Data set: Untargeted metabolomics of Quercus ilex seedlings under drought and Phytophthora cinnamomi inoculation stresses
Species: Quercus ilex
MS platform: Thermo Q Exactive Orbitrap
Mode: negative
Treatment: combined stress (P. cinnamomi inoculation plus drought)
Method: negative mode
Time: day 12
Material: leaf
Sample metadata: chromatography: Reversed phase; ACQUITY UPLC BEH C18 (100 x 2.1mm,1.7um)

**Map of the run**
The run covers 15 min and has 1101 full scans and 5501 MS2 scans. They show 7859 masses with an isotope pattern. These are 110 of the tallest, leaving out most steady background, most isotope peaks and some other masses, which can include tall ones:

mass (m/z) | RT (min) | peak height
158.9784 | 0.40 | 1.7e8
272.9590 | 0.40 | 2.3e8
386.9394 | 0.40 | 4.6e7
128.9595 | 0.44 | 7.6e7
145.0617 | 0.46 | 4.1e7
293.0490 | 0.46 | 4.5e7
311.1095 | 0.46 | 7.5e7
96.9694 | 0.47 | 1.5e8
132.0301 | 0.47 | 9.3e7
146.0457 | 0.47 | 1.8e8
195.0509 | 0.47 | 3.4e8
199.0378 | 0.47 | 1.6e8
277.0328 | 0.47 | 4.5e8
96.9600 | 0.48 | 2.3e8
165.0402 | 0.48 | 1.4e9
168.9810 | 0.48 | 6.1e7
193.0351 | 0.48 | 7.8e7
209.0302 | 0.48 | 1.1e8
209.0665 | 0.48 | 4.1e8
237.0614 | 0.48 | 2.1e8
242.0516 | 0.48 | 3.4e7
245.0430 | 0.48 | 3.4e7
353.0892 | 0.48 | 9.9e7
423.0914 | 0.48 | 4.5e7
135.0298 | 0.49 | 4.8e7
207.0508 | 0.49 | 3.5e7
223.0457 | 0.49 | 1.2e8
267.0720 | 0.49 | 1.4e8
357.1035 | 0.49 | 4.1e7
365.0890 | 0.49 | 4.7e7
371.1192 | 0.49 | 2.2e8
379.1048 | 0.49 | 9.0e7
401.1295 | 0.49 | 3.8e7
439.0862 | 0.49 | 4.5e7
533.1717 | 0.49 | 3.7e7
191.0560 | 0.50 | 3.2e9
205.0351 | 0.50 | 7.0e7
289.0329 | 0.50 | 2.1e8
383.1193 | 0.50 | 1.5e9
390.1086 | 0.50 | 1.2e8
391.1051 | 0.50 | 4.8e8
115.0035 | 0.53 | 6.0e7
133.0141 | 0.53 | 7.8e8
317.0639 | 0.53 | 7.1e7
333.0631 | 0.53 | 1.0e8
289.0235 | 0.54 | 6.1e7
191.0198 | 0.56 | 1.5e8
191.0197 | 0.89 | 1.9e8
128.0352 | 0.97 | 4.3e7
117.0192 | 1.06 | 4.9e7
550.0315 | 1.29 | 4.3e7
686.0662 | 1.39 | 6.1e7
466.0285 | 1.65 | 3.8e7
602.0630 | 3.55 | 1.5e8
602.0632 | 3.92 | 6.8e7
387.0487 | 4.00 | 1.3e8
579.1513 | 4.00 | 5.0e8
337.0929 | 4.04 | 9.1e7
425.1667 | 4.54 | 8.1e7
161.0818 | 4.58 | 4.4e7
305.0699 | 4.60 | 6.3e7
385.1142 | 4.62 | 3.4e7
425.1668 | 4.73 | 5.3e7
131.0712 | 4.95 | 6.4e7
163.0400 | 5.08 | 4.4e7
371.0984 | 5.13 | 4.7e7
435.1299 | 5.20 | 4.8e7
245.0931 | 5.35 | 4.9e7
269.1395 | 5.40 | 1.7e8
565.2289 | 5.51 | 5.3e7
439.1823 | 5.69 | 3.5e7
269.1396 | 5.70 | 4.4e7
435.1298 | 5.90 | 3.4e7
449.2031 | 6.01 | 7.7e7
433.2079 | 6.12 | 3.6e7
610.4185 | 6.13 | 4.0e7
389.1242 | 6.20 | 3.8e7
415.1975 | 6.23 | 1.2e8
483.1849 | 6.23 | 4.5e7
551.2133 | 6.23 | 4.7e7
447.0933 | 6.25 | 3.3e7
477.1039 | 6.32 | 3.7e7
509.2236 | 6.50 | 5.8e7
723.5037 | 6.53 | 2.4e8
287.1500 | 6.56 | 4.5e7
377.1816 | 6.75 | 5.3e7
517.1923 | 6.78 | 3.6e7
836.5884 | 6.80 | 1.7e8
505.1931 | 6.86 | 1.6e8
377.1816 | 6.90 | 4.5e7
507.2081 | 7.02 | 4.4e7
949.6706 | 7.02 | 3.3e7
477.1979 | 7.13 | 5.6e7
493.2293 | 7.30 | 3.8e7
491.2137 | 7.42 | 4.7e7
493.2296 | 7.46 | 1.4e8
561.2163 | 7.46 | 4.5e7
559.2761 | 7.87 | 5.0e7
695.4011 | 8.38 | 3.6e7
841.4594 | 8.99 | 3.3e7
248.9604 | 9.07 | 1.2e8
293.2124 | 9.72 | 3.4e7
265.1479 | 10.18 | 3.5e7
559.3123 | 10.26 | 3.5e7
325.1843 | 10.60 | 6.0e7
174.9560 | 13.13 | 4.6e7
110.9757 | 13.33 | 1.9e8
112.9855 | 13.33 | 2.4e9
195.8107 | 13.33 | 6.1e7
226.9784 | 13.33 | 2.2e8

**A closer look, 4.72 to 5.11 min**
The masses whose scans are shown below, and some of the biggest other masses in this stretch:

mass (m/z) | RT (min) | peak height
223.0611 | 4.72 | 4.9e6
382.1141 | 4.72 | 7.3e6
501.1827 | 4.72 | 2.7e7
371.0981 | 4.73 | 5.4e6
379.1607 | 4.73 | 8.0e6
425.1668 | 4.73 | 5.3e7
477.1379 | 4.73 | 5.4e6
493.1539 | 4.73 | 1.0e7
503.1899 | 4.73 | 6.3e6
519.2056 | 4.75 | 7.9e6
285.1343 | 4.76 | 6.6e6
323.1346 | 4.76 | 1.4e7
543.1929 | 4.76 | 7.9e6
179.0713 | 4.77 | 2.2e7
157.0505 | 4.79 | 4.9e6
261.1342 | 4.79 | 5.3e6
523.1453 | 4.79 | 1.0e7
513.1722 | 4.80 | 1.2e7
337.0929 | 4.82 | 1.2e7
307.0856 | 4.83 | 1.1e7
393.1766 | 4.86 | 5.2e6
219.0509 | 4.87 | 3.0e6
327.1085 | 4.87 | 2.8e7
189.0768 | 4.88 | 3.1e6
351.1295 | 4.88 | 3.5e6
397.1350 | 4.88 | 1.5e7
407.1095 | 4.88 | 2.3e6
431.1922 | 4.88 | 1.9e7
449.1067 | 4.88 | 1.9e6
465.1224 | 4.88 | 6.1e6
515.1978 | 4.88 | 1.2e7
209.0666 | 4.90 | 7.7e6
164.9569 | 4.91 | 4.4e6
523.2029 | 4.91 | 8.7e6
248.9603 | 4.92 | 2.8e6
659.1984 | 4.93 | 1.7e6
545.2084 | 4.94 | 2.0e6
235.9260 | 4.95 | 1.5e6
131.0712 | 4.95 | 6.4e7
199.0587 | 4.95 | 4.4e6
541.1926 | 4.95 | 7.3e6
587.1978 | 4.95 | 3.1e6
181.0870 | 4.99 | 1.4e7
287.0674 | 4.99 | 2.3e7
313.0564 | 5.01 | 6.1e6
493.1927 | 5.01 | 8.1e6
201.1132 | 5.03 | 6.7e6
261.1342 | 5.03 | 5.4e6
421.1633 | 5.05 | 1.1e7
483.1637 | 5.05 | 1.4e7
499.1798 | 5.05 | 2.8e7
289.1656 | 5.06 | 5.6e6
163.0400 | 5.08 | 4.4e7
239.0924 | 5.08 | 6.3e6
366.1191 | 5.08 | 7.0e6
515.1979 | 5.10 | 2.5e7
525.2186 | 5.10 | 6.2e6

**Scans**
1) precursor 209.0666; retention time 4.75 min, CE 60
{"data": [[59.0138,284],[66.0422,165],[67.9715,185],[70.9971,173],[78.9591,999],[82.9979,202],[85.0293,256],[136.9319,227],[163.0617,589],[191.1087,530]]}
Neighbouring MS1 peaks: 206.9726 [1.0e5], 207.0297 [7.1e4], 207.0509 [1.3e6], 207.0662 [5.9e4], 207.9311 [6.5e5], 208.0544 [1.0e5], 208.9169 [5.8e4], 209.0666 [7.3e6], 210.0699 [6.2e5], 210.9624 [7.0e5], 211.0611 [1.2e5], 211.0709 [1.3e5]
Ion formula C7H13O7-; adduct and structure open. Much of the strong signal is not assigned to this ion.

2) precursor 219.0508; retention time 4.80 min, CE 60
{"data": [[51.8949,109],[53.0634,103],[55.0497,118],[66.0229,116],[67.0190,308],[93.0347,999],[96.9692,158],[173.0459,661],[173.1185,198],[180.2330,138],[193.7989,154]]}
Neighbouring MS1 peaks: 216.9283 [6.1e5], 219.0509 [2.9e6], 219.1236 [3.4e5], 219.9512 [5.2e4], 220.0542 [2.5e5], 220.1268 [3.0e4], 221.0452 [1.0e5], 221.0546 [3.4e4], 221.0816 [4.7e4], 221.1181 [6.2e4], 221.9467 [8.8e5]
Ion formula C8H11O7-; adduct and structure open. A better scan would help confirm this. Confidence 0.98.
Peak formulas, by exact mass: 67.0190 C4H3O-; 93.0347 C6H5O-; 173.0459 C7H9O5- (loss of CH2O2)

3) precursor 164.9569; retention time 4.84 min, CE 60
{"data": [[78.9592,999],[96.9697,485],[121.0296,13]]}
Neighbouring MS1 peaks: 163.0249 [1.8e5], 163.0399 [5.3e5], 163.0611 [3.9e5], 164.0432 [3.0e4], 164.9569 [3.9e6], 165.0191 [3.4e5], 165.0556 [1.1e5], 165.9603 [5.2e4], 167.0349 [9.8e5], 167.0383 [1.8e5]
Likely formula CH5O6P ([M+Na-2H]-, ion CH3NaO6P-). This ion alone may not settle the call. Confidence 0.74.
Peak formulas, by exact mass: 78.9592 O3P- (loss of CH3NaO3); 96.9697 H2O4P- (loss of CHNaO2)

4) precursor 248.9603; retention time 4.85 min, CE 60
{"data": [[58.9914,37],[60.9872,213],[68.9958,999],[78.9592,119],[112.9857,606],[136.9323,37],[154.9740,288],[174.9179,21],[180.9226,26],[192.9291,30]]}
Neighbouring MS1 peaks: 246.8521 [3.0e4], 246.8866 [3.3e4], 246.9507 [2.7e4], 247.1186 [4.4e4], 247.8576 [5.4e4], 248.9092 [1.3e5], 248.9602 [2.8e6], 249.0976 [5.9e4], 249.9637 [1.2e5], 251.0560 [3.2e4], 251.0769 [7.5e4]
Ion formula C4F6NaO4-; adduct and structure open. This ion alone may not settle the call. Confidence 0.96.
Peak formulas, by exact mass: 68.9958 CF3-; 112.9857 C2F3O2-; 154.9740 C2F4NaO2- (loss of C2F2O2)

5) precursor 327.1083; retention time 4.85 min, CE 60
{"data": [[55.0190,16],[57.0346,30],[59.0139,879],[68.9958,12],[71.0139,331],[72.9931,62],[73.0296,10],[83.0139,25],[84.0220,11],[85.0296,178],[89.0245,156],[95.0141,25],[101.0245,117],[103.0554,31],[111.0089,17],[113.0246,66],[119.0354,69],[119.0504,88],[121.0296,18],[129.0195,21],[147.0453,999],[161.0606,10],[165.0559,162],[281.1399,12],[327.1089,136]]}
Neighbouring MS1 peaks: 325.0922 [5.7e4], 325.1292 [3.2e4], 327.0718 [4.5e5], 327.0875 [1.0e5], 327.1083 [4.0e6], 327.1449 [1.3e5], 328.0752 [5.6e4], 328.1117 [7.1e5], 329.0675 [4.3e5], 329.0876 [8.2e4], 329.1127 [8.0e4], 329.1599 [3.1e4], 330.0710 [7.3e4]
Ion formula C15H19O8-; adduct and structure open. Confidence 1.00.
Peak formulas, by exact mass: 59.0139 C2H3O2-; 71.0139 C3H3O2-; 72.9931 C2HO3-; 85.0296 C4H5O2-; 89.0245 C3H5O3-; 101.0245 C4H5O3-; 113.0246 C5H5O3-; 119.0354 C4H7O4-; 119.0504 C8H7O-; 147.0453 C9H7O2-; 165.0559 C9H9O3-; 327.1089 precursor

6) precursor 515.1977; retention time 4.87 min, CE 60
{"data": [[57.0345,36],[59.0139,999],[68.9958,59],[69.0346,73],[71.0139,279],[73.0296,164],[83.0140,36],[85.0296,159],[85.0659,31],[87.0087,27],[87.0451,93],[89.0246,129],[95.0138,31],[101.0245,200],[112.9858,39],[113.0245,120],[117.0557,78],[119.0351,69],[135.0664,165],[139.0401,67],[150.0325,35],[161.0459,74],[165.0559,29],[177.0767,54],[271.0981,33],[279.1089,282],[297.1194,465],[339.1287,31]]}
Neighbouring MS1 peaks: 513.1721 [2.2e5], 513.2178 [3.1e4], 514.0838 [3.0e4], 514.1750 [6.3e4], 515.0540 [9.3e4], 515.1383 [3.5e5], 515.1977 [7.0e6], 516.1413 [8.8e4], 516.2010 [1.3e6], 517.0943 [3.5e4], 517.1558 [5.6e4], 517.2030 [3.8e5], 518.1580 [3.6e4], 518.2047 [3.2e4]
Ion formula C20H35O15-; adduct and structure open. Confidence 0.99.
Peak formulas, by exact mass: 59.0139 C2H3O2-; 69.0346 C4H5O-; 71.0139 C3H3O2-; 73.0296 C3H5O2-; 85.0296 C4H5O2-; 87.0451 C4H7O2-; 89.0246 C3H5O3-; 101.0245 C4H5O3-; 113.0245 C5H5O3-; 117.0557 C5H9O3-; 119.0351 C4H7O4-; 135.0664 C5H11O4-; 139.0401 C7H7O3-; 161.0459 C6H9O5-; 177.0767 C7H13O5-; 279.1089 C11H19O8-; 297.1194 C11H21O9-

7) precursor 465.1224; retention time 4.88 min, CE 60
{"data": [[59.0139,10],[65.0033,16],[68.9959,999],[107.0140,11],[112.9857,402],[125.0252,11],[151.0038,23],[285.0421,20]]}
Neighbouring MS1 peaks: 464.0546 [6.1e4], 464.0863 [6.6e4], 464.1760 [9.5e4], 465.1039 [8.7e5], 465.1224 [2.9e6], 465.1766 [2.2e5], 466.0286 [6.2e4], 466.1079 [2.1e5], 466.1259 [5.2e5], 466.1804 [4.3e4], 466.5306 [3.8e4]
Best ion formula, uncertain: C16H26NaO14-. This ion alone may not settle the call. Confidence 0.69.
Peak formulas, by exact mass: 68.9959 CH2NaO2-; 112.9857 C2H2NaO4-

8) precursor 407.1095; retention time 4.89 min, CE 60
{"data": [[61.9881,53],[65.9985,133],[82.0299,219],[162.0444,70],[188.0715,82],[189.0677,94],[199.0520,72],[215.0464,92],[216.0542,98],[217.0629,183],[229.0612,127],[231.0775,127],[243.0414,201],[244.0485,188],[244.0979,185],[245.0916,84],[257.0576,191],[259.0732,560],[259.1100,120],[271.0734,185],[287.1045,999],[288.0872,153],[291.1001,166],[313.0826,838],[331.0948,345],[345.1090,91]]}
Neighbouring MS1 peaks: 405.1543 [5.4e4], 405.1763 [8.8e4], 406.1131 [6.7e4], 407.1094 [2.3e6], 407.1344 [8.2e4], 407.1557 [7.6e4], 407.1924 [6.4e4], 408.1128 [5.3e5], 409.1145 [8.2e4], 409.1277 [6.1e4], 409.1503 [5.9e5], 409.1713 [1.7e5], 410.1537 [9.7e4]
Likely formula C18H20N2O9 ([M-H]-, ion C18H19N2O9-). Confidence 0.90.
Peak formulas, by exact mass: 65.9985 C3NO-; 82.0299 C4H4NO-; 188.0715 C11H10NO2-; 189.0677 C10H9N2O2-; 199.0520 C11H7N2O2-; 215.0464 C11H7N2O3-; 217.0629 C11H9N2O3-; 229.0612 C12H9N2O3-; 231.0775 C12H11N2O3-; 243.0414 C12H7N2O4-; 244.0485 C12H8N2O4-•; 244.0979 C14H14NO3-; 257.0576 C13H9N2O4-; 259.0732 C13H11N2O4-; 271.0734 C14H11N2O4-; 287.1045 C15H15N2O4-; 288.0872 C15H14NO5-; 313.0826 C16H13N2O5- (loss of C2H6O4); 331.0948 C16H15N2O6- (loss of C2H4O3); 345.1090 C17H17N2O6- (loss of CH2O3)

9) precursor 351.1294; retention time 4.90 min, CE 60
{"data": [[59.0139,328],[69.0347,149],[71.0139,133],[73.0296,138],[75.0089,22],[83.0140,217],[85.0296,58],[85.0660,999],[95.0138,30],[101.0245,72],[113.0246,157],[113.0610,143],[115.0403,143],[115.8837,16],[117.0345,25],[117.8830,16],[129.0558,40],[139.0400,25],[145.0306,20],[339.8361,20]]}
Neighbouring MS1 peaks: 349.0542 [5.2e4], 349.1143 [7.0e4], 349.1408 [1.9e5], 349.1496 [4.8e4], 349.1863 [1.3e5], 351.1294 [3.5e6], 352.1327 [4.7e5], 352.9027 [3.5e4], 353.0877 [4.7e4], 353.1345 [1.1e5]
Likely formula C14H24O10 ([M-H]-, ion C14H23O10-). Confidence 0.88.
Peak formulas, by exact mass: 59.0139 C2H3O2-; 69.0347 C4H5O-; 71.0139 C3H3O2-; 73.0296 C3H5O2-; 83.0140 C4H3O2-; 85.0296 C4H5O2-; 85.0660 C5H9O-; 101.0245 C4H5O3-; 113.0246 C5H5O3-; 113.0610 C6H9O2-; 115.0403 C5H7O3-

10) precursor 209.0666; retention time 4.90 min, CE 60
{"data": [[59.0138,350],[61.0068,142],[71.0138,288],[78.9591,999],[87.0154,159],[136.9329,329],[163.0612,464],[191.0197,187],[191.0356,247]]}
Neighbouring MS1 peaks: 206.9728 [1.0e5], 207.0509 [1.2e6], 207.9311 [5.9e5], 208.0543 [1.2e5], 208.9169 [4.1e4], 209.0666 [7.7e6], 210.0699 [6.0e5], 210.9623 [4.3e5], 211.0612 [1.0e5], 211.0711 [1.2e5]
Ion formula C7H13O7-; adduct and structure open. Much of the strong signal is not assigned to this ion.

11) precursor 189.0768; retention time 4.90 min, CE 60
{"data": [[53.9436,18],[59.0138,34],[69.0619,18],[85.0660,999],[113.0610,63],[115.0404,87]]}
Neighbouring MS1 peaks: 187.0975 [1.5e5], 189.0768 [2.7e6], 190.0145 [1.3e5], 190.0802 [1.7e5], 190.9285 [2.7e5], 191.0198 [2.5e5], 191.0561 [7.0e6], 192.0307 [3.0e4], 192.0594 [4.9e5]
Ion formula C8H13O5-; adduct and structure open. Confidence 1.00.
Peak formulas, by exact mass: 85.0660 C5H9O-; 113.0610 C6H9O2- (loss of C2H4O3); 115.0404 C5H7O3- (loss of C3H6O2)

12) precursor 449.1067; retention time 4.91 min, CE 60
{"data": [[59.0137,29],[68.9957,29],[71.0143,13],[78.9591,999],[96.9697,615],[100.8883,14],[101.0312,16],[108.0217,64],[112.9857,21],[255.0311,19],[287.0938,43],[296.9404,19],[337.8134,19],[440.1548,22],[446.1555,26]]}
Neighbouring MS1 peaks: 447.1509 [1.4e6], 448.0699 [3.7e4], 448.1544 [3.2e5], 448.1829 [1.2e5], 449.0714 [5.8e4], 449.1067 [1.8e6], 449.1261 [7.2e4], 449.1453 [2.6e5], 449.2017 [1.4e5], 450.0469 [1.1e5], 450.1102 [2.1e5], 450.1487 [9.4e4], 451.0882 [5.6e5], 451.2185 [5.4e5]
Best ion formula, uncertain: C14H26O14P-. Confidence 0.53.
Peak formulas, by exact mass: 78.9591 O3P-; 96.9697 H2O4P-

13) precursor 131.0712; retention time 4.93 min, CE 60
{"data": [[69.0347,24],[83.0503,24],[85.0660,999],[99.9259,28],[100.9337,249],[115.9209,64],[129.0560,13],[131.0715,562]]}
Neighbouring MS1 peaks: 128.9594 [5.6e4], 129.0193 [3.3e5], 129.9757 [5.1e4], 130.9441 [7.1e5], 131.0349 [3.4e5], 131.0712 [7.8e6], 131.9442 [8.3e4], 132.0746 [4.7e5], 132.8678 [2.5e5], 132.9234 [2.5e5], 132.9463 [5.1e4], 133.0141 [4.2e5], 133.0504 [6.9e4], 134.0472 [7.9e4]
Ion formula C6H11O3-; adduct and structure open. Confidence 0.98. Likely class: Fatty Acyls. A better scan would help confirm this.
Peak formulas, by exact mass: 85.0660 C5H9O- (loss of CH2O2); 131.0715 precursor

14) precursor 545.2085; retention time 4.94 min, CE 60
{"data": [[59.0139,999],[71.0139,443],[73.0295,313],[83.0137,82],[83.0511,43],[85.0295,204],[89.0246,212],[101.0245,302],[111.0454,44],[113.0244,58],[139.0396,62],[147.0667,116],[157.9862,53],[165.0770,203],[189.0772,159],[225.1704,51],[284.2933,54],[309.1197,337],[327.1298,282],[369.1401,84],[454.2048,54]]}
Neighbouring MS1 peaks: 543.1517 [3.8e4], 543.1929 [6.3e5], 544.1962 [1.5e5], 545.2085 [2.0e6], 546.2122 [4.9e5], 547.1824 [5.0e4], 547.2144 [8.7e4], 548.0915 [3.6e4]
Ion formula C21H37O16-; adduct and structure open. Confidence 0.98.
Peak formulas, by exact mass: 59.0139 C2H3O2-; 71.0139 C3H3O2-; 73.0295 C3H5O2-; 83.0137 C4H3O2-; 83.0511 C5H7O-; 85.0295 C4H5O2-; 89.0246 C3H5O3-; 101.0245 C4H5O3-; 111.0454 C6H7O2-; 113.0244 C5H5O3-; 139.0396 C7H7O3-; 147.0667 C6H11O4-; 165.0770 C6H13O5-; 189.0772 C8H13O5-; 309.1197 C12H21O9-; 327.1298 C12H23O10-; 369.1401 C14H25O11-

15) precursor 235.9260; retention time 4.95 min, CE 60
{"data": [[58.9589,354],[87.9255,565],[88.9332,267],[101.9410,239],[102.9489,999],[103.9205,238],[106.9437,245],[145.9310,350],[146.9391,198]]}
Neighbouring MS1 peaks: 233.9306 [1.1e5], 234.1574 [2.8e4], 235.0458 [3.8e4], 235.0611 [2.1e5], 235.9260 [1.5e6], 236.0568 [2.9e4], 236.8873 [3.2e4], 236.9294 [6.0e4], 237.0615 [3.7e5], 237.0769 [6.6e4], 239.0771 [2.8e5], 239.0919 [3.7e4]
Reads as inorganic or metal-containing ion. Confidence 0.80.

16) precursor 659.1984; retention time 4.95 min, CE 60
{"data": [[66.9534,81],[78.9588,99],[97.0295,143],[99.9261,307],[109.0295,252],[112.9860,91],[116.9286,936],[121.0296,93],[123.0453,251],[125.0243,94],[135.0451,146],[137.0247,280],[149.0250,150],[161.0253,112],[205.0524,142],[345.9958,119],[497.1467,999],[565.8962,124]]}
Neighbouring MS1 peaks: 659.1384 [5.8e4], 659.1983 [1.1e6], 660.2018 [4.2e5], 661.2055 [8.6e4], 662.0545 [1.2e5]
Best ion formula, uncertain: C32H35O15-. This ion alone may not settle the call. Confidence 0.85.
Peak formulas, by exact mass: 97.0295 C5H5O2-; 109.0295 C6H5O2-; 121.0296 C7H5O2-; 123.0453 C7H7O2-; 125.0243 C6H5O3-; 135.0451 C8H7O2-; 137.0247 C7H5O3-; 149.0250 C8H5O3-; 161.0253 C9H5O3-; 497.1467 C26H25O10-

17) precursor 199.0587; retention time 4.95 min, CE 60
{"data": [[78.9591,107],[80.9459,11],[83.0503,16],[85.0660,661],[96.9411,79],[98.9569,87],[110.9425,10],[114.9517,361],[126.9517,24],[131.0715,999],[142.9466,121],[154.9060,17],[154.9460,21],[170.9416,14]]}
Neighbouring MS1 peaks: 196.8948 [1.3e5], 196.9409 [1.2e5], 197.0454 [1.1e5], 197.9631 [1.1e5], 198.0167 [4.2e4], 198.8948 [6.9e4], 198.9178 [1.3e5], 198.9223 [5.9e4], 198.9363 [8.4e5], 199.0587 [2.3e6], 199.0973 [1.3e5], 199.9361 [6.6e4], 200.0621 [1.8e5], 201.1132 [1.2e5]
[M-H+HCOONa]- of C6H12O3; best candidate, uncertain: 2-Hydroxy-4-methylpentanoic acid, CC(C)CC(O)C(=O)O. Confidence 0.52. Likely class: Fatty Acyls. This ion alone may not settle the call.
Peak formulas, by exact mass: 85.0660 C5H9O-; 131.0715 C6H11O3- (loss of CHNaO2)

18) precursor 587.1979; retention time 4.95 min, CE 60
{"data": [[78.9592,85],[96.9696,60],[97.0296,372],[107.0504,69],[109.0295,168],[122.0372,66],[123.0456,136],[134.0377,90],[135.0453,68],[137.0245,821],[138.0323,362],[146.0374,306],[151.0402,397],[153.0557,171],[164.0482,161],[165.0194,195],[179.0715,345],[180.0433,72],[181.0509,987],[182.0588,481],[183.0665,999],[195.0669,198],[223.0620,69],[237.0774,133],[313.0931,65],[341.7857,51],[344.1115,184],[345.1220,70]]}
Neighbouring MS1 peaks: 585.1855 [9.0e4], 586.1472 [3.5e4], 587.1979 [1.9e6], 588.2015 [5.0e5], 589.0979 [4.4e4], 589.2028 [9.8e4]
Ion formula C26H35O15-; adduct and structure open. Confidence 1.00. Likely class: Lignan glycosides.
Peak formulas, by exact mass: 97.0296 C5H5O2-; 107.0504 C7H7O-; 109.0295 C6H5O2-; 123.0456 C7H7O2-; 135.0453 C8H7O2-; 137.0245 C7H5O3-; 138.0323 C7H6O3-•; 146.0374 C9H6O2-•; 151.0402 C8H7O3-; 153.0557 C8H9O3-; 164.0482 C9H8O3-•; 165.0194 C8H5O4-; 179.0715 C10H11O3-; 181.0509 C9H9O4-; 182.0588 C9H10O4-•; 183.0665 C9H11O4-; 195.0669 C10H11O4-; 223.0620 C11H11O5-; 237.0774 C12H13O5-; 313.0931 C14H17O8-; 344.1115 C15H20O9-•

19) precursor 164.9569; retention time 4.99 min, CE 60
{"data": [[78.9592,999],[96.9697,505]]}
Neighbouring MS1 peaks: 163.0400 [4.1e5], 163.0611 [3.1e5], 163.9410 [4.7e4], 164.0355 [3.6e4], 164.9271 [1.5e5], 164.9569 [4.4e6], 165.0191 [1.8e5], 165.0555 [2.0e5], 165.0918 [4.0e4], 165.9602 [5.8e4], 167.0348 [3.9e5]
Tentatively dihydroxymethyl dihydrogen phosphate, O=P(O)(O)OC(O)O or a related isomer (CH5O6P, [M+Na-2H]-). This ion alone may not settle the call. Confidence 0.51.
Peak formulas, by exact mass: 78.9592 O3P- (loss of CH3NaO3); 96.9697 H2O4P- (loss of CHNaO2)

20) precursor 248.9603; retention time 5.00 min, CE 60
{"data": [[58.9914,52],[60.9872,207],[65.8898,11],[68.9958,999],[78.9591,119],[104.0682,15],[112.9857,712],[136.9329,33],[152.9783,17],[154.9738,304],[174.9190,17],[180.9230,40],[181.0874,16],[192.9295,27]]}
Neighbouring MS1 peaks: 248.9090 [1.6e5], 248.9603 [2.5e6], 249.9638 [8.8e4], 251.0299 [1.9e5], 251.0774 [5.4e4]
Reads as inorganic or metal-containing ion. Confidence 0.80.

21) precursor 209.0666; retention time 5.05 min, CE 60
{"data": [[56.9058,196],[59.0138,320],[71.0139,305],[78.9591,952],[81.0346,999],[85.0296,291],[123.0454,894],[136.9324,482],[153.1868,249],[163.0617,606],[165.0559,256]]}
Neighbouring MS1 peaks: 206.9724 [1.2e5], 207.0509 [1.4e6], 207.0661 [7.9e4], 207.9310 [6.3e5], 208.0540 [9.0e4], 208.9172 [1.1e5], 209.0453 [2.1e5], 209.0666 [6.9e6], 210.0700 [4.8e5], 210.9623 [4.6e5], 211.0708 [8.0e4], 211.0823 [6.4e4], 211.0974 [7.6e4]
Ion formula C7H13O7-; adduct and structure open.

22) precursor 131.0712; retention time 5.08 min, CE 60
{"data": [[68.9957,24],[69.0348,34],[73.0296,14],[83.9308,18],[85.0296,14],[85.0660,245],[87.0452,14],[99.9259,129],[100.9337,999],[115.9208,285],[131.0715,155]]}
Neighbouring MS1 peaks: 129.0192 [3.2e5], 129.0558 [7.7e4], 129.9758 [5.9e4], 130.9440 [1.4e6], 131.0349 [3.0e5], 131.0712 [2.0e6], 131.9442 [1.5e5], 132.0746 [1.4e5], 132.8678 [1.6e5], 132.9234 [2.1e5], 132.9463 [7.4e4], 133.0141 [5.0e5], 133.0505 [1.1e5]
Elutes with scan 17, and together they fit one molecule, C6H12O3, as [M-H+HCOONa]- there and [M-H]- here. From this scan alone: Reads as inorganic or metal-containing ion. Confidence 0.80.

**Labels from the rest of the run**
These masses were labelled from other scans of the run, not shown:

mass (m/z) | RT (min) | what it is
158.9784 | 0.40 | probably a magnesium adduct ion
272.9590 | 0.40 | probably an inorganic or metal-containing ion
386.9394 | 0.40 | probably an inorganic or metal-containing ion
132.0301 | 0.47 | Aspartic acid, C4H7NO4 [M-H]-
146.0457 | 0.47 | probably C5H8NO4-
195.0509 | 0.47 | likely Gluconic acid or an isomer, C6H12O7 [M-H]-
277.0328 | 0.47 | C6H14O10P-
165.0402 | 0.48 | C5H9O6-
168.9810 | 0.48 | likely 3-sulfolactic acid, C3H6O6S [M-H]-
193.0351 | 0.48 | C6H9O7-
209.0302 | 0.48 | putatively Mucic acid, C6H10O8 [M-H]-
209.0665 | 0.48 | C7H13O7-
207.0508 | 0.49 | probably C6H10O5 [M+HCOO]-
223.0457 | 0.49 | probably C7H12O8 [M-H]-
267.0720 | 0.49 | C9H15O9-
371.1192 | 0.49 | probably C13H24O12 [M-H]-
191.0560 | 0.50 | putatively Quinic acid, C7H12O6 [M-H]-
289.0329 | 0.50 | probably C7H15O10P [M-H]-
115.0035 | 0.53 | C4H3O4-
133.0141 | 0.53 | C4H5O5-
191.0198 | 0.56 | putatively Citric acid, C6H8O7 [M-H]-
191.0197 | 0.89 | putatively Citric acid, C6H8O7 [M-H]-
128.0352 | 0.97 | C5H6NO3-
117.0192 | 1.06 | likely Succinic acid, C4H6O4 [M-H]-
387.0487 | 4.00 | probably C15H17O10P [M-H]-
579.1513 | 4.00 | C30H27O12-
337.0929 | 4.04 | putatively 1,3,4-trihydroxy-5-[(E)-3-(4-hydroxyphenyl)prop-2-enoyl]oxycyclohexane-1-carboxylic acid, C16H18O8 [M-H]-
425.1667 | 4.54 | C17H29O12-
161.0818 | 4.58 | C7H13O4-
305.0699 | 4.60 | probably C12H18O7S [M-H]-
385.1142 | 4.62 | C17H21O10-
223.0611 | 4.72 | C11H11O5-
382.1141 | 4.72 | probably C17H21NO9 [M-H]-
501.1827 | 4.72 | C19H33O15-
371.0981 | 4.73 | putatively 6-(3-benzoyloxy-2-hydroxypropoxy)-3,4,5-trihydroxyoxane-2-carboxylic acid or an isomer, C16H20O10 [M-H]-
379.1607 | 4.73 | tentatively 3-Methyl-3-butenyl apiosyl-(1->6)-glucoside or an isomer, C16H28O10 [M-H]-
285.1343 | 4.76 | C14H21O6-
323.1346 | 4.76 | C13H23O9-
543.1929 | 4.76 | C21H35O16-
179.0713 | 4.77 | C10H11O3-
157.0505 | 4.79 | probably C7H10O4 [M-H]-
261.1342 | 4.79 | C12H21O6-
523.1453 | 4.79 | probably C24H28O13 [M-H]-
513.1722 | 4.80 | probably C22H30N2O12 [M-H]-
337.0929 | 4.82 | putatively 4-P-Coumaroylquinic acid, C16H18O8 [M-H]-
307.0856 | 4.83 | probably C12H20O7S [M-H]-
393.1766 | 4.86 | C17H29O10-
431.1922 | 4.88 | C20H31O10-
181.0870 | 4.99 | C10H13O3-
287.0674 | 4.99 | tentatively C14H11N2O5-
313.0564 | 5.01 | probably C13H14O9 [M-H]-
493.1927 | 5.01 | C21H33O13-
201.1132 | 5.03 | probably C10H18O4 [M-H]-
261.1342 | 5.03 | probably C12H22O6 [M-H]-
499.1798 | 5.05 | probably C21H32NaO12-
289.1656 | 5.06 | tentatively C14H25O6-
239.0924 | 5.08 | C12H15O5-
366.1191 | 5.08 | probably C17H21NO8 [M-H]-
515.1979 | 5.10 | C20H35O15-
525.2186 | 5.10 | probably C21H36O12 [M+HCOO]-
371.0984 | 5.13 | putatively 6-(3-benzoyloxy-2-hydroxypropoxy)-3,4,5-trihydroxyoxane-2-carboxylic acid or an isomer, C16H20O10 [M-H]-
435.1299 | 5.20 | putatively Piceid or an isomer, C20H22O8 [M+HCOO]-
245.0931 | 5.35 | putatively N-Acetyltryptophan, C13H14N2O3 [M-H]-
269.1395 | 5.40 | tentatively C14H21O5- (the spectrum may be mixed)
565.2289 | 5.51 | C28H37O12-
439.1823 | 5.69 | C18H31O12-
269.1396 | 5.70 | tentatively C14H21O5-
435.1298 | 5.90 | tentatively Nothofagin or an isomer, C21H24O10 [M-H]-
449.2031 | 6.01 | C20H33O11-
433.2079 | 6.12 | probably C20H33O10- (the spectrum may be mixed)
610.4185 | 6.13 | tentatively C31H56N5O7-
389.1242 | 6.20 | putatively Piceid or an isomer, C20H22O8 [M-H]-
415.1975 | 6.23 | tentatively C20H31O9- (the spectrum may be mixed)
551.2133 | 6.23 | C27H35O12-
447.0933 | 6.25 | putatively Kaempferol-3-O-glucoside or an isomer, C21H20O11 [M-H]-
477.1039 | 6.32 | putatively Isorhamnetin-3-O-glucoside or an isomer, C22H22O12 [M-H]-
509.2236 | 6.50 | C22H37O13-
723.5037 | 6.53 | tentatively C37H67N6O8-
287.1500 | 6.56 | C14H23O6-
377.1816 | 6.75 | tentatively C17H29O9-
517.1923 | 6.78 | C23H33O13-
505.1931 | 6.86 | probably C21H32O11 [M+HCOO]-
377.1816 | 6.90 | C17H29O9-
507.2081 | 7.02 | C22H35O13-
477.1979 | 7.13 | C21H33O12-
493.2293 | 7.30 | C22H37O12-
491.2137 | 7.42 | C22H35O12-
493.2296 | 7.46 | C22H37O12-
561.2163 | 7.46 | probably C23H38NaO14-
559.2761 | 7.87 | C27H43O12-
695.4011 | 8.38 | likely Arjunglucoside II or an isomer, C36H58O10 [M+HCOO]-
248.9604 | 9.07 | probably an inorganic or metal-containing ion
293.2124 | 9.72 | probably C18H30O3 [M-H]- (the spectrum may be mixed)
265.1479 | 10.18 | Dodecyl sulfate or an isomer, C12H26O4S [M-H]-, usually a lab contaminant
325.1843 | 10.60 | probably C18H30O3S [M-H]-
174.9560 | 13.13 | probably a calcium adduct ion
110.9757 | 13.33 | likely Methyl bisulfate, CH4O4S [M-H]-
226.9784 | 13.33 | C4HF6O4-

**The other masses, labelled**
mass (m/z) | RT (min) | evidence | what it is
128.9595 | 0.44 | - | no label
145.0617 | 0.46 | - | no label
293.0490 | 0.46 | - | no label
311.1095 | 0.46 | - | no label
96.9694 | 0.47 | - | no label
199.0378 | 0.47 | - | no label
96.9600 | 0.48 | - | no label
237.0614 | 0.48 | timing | probably [M+HCOO]- of the molecule that gives 191.0560 (putatively Quinic acid)
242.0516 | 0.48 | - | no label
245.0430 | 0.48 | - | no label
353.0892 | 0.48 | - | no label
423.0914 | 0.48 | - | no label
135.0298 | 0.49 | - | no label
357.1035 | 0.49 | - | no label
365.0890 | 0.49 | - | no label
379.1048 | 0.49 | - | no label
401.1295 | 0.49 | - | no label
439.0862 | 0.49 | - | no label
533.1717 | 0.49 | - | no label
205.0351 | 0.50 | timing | probably [M-H-H2O]- of the molecule that gives 223.0457 (C7H12O8)
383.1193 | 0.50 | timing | probably [2M-H]- of the molecule that gives 191.0560 (putatively Quinic acid)
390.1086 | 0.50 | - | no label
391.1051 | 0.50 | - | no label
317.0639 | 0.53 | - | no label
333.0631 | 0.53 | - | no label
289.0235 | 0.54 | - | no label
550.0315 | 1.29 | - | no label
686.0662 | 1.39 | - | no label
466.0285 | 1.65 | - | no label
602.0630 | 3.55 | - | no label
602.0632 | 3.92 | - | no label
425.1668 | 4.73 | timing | probably [M+HCOO]- of the molecule that gives 379.1607 (tentatively 3-Methyl-3-butenyl apiosyl-(1->6)-glucoside or an isomer)
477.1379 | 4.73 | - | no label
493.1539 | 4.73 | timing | probably [M+CF3COO]- of the molecule that gives 379.1607 (tentatively 3-Methyl-3-butenyl apiosyl-(1->6)-glucoside or an isomer)
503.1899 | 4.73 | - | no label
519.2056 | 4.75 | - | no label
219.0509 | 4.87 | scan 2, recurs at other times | probably C8H11O7- (perhaps background, or a peak's tail)
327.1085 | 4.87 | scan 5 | C15H19O8-
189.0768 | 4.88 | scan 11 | C8H13O5-
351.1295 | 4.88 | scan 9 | probably C14H24O10 [M-H]-
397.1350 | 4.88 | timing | probably [M+HCOO]- of the molecule that gives 351.1295 (C14H24O10)
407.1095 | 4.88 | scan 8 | probably C18H20N2O9 [M-H]-
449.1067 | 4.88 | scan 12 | tentatively C14H26O14P-
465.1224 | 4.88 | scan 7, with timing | tentatively C16H26NaO14-, though it may just be [M+CF3COO]- of the molecule that gives 351.1295 (C14H24O10)
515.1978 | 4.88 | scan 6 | C20H35O15-
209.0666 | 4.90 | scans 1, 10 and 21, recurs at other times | probably C7H13O7- (the spectrum may be mixed) (perhaps background, or a peak's tail)
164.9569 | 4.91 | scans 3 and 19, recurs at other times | tentatively dihydroxymethyl dihydrogen phosphate or an isomer, CH5O6P [M+Na-2H]- (perhaps background, or a peak's tail)
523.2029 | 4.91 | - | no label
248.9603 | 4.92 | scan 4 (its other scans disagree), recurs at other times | probably C4F6NaO4- (perhaps background, or a peak's tail)
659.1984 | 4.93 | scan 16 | tentatively C32H35O15-
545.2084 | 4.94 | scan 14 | C21H37O16-
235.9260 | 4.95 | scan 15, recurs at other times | probably an inorganic or metal-containing ion (perhaps background, or a peak's tail)
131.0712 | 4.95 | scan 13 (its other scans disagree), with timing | probably [M-H]- of the molecule that gives 199.0587 (tentatively 2-Hydroxy-4-methylpentanoic acid)
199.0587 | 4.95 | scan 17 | tentatively 2-Hydroxy-4-methylpentanoic acid, C6H12O3 [M-H+HCOONa]-
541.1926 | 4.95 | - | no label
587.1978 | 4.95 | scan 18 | C26H35O15-
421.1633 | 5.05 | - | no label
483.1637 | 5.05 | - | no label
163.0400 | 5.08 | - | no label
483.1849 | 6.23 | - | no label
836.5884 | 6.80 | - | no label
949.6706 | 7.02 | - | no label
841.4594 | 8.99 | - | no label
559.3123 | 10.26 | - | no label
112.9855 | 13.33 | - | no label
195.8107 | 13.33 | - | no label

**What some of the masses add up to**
- At 0.49 min, 2 masses probably come from one molecule, C7H12O8: 223.0457 [M-H]- and 205.0351 [M-H-H2O]-.
- At 0.50 min, 3 masses probably come from one molecule, putatively Quinic acid (C7H12O6): 191.0560 [M-H]-, 237.0614 [M+HCOO]- and 383.1193 [2M-H]-.
- At 4.73 min, 3 masses probably come from one molecule, tentatively 3-Methyl-3-butenyl apiosyl-(1->6)-glucoside or an isomer (C16H28O10): 379.1607 [M-H]-, 425.1668 [M+HCOO]- and 493.1539 [M+CF3COO]-.
- At 4.88 min, 2 masses probably come from one molecule, C14H24O10: 351.1295 [M-H]- and 397.1350 [M+HCOO]-.
- At 4.95 min, 2 masses probably come from one molecule, tentatively 2-Hydroxy-4-methylpentanoic acid (C6H12O3): 199.0587 [M-H+HCOONa]- and 131.0712 [M-H]-.